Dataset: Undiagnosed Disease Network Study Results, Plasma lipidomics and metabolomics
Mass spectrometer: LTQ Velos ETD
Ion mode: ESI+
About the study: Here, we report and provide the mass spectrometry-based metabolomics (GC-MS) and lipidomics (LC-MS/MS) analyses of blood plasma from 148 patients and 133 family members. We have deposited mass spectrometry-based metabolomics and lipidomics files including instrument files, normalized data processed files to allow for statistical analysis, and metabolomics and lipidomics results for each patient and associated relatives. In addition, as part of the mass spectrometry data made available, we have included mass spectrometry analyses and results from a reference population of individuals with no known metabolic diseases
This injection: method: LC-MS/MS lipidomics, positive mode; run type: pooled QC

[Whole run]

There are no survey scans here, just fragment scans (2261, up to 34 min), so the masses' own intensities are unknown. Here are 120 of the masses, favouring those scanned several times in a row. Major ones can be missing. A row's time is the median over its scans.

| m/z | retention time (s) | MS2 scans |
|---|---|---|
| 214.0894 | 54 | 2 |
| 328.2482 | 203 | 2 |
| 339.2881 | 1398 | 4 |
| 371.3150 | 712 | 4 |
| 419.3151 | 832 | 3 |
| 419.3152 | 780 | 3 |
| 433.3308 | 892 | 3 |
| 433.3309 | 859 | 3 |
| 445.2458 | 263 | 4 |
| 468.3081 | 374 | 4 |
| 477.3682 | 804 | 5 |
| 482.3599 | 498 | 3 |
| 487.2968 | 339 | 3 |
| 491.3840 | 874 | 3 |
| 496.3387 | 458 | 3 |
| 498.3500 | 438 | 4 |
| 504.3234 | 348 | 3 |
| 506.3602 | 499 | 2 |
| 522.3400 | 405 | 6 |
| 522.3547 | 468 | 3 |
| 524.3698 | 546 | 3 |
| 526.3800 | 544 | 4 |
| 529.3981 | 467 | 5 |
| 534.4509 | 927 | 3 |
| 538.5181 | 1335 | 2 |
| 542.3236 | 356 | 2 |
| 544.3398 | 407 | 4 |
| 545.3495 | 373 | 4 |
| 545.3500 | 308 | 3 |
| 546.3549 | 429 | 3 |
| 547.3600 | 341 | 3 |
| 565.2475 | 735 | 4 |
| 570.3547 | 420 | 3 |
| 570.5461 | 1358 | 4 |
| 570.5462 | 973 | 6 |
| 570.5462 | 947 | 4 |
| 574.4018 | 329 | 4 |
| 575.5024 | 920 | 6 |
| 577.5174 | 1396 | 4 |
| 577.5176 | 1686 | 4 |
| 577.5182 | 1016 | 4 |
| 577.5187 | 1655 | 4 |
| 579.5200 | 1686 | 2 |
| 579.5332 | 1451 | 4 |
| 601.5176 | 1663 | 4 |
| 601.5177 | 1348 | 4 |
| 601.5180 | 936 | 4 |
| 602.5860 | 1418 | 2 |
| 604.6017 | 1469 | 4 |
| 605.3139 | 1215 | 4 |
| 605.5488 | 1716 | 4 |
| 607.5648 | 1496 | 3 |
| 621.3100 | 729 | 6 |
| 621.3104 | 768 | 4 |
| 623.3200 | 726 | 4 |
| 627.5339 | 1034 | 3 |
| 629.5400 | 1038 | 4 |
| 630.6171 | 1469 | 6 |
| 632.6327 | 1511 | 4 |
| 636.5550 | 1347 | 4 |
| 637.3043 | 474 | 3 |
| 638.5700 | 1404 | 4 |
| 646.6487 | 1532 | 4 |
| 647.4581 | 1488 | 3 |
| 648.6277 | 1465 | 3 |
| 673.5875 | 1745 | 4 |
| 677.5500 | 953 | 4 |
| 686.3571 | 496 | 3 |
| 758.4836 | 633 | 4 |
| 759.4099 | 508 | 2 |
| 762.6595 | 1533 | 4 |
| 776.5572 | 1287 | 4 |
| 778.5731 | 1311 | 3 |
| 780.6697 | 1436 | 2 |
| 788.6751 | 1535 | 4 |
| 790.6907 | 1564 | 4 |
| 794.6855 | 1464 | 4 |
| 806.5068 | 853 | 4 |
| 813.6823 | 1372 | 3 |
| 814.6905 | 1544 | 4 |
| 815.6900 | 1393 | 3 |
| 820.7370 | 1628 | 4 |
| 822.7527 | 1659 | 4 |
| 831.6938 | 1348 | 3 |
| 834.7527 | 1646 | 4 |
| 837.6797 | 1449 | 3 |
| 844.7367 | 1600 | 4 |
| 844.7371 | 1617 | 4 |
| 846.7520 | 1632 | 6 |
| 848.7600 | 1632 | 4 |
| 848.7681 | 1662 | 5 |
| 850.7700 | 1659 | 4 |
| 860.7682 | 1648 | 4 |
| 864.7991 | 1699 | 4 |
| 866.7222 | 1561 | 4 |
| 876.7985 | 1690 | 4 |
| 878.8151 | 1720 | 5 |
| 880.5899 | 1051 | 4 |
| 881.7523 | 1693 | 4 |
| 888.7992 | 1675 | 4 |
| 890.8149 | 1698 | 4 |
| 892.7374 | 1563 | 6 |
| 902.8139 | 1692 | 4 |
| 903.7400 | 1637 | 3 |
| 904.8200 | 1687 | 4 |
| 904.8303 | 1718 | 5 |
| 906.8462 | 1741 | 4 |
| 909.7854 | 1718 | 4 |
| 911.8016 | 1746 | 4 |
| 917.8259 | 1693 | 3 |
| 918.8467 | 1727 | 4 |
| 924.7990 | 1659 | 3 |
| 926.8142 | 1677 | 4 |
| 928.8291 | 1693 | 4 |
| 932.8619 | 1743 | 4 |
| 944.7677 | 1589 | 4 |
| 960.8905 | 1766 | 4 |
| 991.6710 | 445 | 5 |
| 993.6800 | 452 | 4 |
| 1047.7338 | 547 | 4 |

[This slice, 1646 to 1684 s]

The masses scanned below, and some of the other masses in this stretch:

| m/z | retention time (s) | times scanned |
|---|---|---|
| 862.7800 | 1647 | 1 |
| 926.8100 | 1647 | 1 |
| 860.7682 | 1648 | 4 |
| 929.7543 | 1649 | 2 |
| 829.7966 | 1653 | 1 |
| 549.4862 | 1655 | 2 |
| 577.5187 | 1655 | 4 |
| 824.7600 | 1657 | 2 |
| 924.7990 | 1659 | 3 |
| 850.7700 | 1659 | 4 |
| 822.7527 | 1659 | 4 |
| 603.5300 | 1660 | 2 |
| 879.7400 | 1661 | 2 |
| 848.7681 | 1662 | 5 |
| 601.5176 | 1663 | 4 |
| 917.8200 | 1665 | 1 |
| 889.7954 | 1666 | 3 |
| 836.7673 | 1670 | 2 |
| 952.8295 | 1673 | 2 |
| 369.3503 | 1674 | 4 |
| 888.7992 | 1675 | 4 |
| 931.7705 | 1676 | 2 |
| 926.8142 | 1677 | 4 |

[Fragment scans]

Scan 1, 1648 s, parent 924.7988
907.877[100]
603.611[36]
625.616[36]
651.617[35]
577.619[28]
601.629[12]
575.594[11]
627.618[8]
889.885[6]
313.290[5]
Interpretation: Ion formula C59H106NO6+; adduct and structure open. This scan alone may not settle the call.

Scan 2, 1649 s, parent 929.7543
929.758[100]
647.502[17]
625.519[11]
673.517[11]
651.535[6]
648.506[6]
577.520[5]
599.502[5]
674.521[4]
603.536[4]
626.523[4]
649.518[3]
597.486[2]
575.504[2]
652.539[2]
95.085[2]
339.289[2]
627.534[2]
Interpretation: Likely formula C59H102O6 ([M+Na]+, ion C59H102NaO6+). Estimated probability 0.96.
Peak formulas, by exact mass:
95.085 C7H11+
339.289 C21H39O3+
575.504 C37H67O4+
577.520 C37H69O4+
603.536 C39H71O4+
673.517 C43H70NaO4+
929.758 precursor

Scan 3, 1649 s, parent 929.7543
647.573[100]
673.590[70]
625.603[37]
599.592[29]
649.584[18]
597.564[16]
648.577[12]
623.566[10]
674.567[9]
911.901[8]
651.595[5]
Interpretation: Likely formula C59H102O6 ([M+Na]+, ion C59H102NaO6+). This scan alone may not settle the call. Estimated probability 0.90.
Peak formulas, by exact mass:
651.595 C41H79O5+

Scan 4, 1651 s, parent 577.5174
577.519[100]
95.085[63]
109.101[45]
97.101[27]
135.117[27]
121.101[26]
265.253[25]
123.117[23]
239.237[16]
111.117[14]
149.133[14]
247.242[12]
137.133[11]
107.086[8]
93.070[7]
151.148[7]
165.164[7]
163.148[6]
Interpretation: Ion formula C37H69O4+; adduct and structure open. Estimated probability 1.00.
Peak formulas, by exact mass:
93.070 C7H9+
95.085 C7H11+
97.101 C7H13+
107.086 C8H11+
109.101 C8H13+
111.117 C8H15+
121.101 C9H13+
123.117 C9H15+
135.117 C10H15+
137.133 C10H17+
149.133 C11H17+
151.148 C11H19+
163.148 C12H19+
165.164 C12H21+
239.237 C16H31O+
247.242 C18H31+
265.253 C18H33O+
577.519 precursor

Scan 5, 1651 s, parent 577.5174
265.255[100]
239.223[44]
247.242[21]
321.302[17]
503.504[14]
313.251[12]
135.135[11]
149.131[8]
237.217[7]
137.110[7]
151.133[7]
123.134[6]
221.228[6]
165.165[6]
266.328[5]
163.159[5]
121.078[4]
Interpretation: Tentative composition C37H69O4+.

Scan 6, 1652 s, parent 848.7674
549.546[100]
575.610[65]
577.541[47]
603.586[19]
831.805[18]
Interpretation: Tentative composition C53H102NO6+. Estimated probability 0.63.
Peak formulas, by exact mass:
575.610 C40H79O+

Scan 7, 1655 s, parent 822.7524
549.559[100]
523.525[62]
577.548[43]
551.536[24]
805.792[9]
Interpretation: Ion formula C51H100NO6+; adduct and structure open. This scan alone may not settle the call.

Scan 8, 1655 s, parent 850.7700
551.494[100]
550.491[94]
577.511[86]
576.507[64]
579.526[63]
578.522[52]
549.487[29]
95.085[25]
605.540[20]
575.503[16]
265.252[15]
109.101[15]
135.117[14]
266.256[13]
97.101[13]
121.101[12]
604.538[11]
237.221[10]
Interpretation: Small ions: 135.117 C10H15+, 121.101 C9H13+, 109.101 C8H13+, 97.101 C7H13+, 95.085 C7H11+. Formula: undetermined. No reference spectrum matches.

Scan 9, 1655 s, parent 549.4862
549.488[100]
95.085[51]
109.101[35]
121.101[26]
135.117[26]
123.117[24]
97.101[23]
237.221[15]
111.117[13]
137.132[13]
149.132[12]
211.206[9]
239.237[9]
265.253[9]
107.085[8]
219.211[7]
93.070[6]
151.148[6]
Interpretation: Ion formula C35H65O4+; adduct and structure open. Estimated probability 0.99.
Peak formulas, by exact mass:
93.070 C7H9+
95.085 C7H11+
97.101 C7H13+
107.085 C8H11+
109.101 C8H13+
111.117 C8H15+
121.101 C9H13+
123.117 C9H15+
135.117 C10H15+
137.132 C10H17+
149.132 C11H17+
151.148 C11H19+
211.206 C14H27O+
219.211 C16H27+
237.221 C16H29O+
239.237 C16H31O+
265.253 C18H33O+
549.488 precursor

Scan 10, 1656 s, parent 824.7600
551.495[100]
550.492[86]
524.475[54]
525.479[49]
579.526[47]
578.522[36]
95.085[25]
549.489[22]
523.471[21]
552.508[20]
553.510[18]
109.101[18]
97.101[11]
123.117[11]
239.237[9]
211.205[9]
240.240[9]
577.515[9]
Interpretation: Ion formula C51H100NO6+; adduct and structure open. What was isolated is the M+2 isotope of that ion.

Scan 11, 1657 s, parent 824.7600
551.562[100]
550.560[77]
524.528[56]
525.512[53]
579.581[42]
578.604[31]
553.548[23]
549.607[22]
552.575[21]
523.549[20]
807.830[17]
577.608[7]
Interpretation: Tentative composition C51H100NO6+. What was isolated is the M+2 isotope of that ion.

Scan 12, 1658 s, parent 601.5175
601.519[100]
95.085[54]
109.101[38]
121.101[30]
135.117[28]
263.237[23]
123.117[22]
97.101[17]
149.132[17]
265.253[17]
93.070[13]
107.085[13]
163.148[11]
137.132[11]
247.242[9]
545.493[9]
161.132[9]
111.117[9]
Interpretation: Tentative composition C39H69O4+. Estimated probability 0.85.
Peak formulas, by exact mass:
93.070 C7H9+
95.085 C7H11+
97.101 C7H13+
107.085 C8H11+
109.101 C8H13+
111.117 C8H15+
121.101 C9H13+
123.117 C9H15+
135.117 C10H15+
137.132 C10H17+
149.132 C11H17+
161.132 C12H17+
163.148 C12H19+
247.242 C18H31+
263.237 C18H31O+
265.253 C18H33O+
545.493 C36H65O3+ loss of C3H4O
601.519 precursor

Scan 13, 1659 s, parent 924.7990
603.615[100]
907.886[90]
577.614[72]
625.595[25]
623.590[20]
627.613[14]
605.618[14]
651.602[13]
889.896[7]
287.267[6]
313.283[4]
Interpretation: Tentative composition C59H106NO6+. This scan alone may not settle the call.

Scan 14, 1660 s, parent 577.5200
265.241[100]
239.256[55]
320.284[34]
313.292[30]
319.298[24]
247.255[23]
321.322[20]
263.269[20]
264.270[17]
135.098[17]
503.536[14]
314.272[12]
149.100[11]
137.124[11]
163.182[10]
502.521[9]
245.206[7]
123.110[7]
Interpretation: Ion formula C37H69O4+; adduct and structure open. This scan alone may not settle the call.

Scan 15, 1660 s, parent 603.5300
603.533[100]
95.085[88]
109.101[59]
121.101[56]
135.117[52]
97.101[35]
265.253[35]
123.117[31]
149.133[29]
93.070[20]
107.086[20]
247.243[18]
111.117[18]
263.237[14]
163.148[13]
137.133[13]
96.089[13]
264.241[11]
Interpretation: Formula candidates: C34H71N2O6+ 0.68. Assuming C34H71N2O6+: fragments: 265.253 C18H33O+, 263.237 C18H31O+, 247.243 C18H31+, 163.148 C12H19+, 149.133 C11H17+, 137.133 C10H17+, 135.117 C10H15+, 123.117 C9H15+, 121.101 C9H13+, 111.117 C8H15+, 109.101 C8H13+, 107.086 C8H11+, 97.101 C7H13+, 95.085 C7H11+, 93.070 C7H9+. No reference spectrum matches.

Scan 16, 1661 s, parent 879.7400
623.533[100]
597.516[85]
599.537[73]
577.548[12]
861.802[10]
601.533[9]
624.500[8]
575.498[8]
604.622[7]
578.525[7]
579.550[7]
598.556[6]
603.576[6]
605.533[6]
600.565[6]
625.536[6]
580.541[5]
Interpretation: Ion formula C55H100NaO6+; adduct and structure open. This scan alone may not settle the call.

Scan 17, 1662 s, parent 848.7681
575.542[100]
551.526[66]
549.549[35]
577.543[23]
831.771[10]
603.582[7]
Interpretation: Ion formula C53H102NO6+; adduct and structure open. Estimated probability 0.97. Likely class: Glycerolipids. This scan alone may not settle the call.
Peak formulas, by exact mass:
575.542 C38H71O3+

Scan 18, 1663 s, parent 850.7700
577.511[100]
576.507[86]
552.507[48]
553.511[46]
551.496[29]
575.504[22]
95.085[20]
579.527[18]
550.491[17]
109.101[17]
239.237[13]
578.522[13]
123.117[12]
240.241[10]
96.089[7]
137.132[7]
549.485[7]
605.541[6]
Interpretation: Small ions: 137.132 C10H17+, 123.117 C9H15+, 109.101 C8H13+, 95.085 C7H11+. Formula: undetermined. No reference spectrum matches.

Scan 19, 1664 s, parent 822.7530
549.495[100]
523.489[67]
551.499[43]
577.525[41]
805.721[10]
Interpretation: Ion formula C51H100NO6+; adduct and structure open.

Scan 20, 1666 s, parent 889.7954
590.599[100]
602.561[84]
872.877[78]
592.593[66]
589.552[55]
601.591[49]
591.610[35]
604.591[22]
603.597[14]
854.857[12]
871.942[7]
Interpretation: Tentative composition C55H105N2O6+. This ion alone may not settle the call. Estimated probability 0.62.
Peak formulas, by exact mass:
589.552 C34H73N2O5+
601.591 C41H77O2+

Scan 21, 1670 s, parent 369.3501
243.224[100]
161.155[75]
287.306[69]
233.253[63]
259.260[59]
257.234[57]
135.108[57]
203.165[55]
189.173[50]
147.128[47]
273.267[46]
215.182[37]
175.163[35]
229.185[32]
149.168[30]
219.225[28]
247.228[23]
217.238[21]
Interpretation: Ion formula C27H45+; adduct and structure open. This scan alone may not settle the call. Some main peaks are unassigned, so the spectrum may be mixed.

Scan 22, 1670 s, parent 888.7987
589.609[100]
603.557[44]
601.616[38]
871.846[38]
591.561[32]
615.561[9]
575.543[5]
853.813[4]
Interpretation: Tentative composition C56H106NO6+.

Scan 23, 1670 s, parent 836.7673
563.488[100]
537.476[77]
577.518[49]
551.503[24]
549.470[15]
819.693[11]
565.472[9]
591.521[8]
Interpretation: Ion formula C52H102NO6+; adduct and structure open. This scan alone may not settle the call. Estimated probability 0.91.
Peak formulas, by exact mass:
551.503 C35H67O4+
563.488 C35H65NO4+•
577.518 C37H69O4+

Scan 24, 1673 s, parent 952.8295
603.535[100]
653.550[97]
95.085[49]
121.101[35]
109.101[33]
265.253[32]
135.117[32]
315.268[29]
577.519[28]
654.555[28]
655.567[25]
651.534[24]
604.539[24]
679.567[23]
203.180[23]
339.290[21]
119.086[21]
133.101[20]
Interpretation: Level 3: TG 58:6 | C61H106O6 | [M+NH4]+.
Peak formulas, by exact mass:
95.085 C7H11+
109.101 C8H13+
119.086 C9H11+
121.101 C9H13+
133.101 C10H13+
135.117 C10H15+
203.180 C15H23+
265.253 C18H33O+
315.268 C22H35O+
339.290 C21H39O3+
577.519 C37H69O4+
603.535 C39H71O4+
651.534 C43H71O4+
653.550 C43H73O4+
655.567 C43H75O4+
679.567 C45H75O4+

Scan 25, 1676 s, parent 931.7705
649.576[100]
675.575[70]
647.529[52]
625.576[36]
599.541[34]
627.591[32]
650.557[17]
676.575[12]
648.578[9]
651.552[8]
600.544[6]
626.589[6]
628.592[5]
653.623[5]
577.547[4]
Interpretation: Likely formula C59H104O6 ([M+Na]+, ion C59H104NaO6+). This scan alone may not settle the call. Estimated probability 0.90.
Peak formulas, by exact mass:
599.541 C40H71O3+
625.576 C39H77O5+
627.591 C39H79O5+
676.575 C44H77NaO3+•

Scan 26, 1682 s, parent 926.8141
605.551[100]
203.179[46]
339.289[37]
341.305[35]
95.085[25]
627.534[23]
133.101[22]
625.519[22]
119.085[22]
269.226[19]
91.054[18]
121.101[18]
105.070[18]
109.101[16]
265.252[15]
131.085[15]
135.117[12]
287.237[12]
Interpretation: Comes out with scan 25, and together they fit one molecule, C59H104O6, as [M+Na]+ there and [M+NH4]+ here. triacylglycerol; TG 56:5; C59H104O6; [M+NH4]+. Only the total of carbons and double bonds is known.
Peak formulas, by exact mass:
91.054 C7H7+
95.085 C7H11+
105.070 C8H9+
109.101 C8H13+
119.085 C9H11+
121.101 C9H13+
131.085 C10H11+
133.101 C10H13+
135.117 C10H15+
203.179 C15H23+
265.252 C18H33O+
269.226 C20H29+
287.237 C20H31O+
339.289 C21H39O3+
341.305 C21H41O3+
605.551 C39H73O4+
625.519 C41H69O4+
627.534 C41H71O4+

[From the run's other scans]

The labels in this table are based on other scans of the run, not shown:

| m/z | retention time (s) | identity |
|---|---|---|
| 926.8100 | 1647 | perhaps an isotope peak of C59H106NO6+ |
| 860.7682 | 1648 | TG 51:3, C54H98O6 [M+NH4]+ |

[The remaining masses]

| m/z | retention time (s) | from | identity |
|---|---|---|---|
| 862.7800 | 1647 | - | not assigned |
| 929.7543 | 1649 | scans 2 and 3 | probably C59H102O6 [M+Na]+ |
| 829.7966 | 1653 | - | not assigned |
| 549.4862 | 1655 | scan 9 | C35H65O4+ |
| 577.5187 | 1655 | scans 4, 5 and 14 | C37H69O4+ |
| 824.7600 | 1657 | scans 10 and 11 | perhaps an isotope peak of C51H100NO6+ |
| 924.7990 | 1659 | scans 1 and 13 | probably C59H106NO6+ |
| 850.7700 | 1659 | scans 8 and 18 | not assigned |
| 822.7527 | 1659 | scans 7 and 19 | probably C51H100NO6+ |
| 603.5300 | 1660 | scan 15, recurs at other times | not assigned (perhaps background, or a peak's tail) |
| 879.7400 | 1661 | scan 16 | probably C55H100NaO6+ |
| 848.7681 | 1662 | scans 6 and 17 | tentatively C53H102NO6+ |
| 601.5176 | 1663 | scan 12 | tentatively C39H69O4+ |
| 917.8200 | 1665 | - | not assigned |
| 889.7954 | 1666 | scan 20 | tentatively C55H105N2O6+ |
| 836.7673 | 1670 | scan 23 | probably C52H102NO6+ |
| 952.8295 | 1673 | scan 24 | TG 58:6, C61H106O6 [M+NH4]+ |
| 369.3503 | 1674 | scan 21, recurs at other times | probably C27H45+ (the spectrum may be mixed) (perhaps background, or a peak's tail) |
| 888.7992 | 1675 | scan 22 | tentatively C56H106NO6+ |
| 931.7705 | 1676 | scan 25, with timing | probably [M+Na]+ of the molecule that gives 926.8142 (TG 56:5) |
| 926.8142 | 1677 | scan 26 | TG 56:5, C59H104O6 [M+NH4]+ |

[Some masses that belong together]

- At 1677 s, 2 masses probably come from one molecule, TG 56:5 (C59H104O6): 926.8142 [M+NH4]+ and 931.7705 [M+Na]+.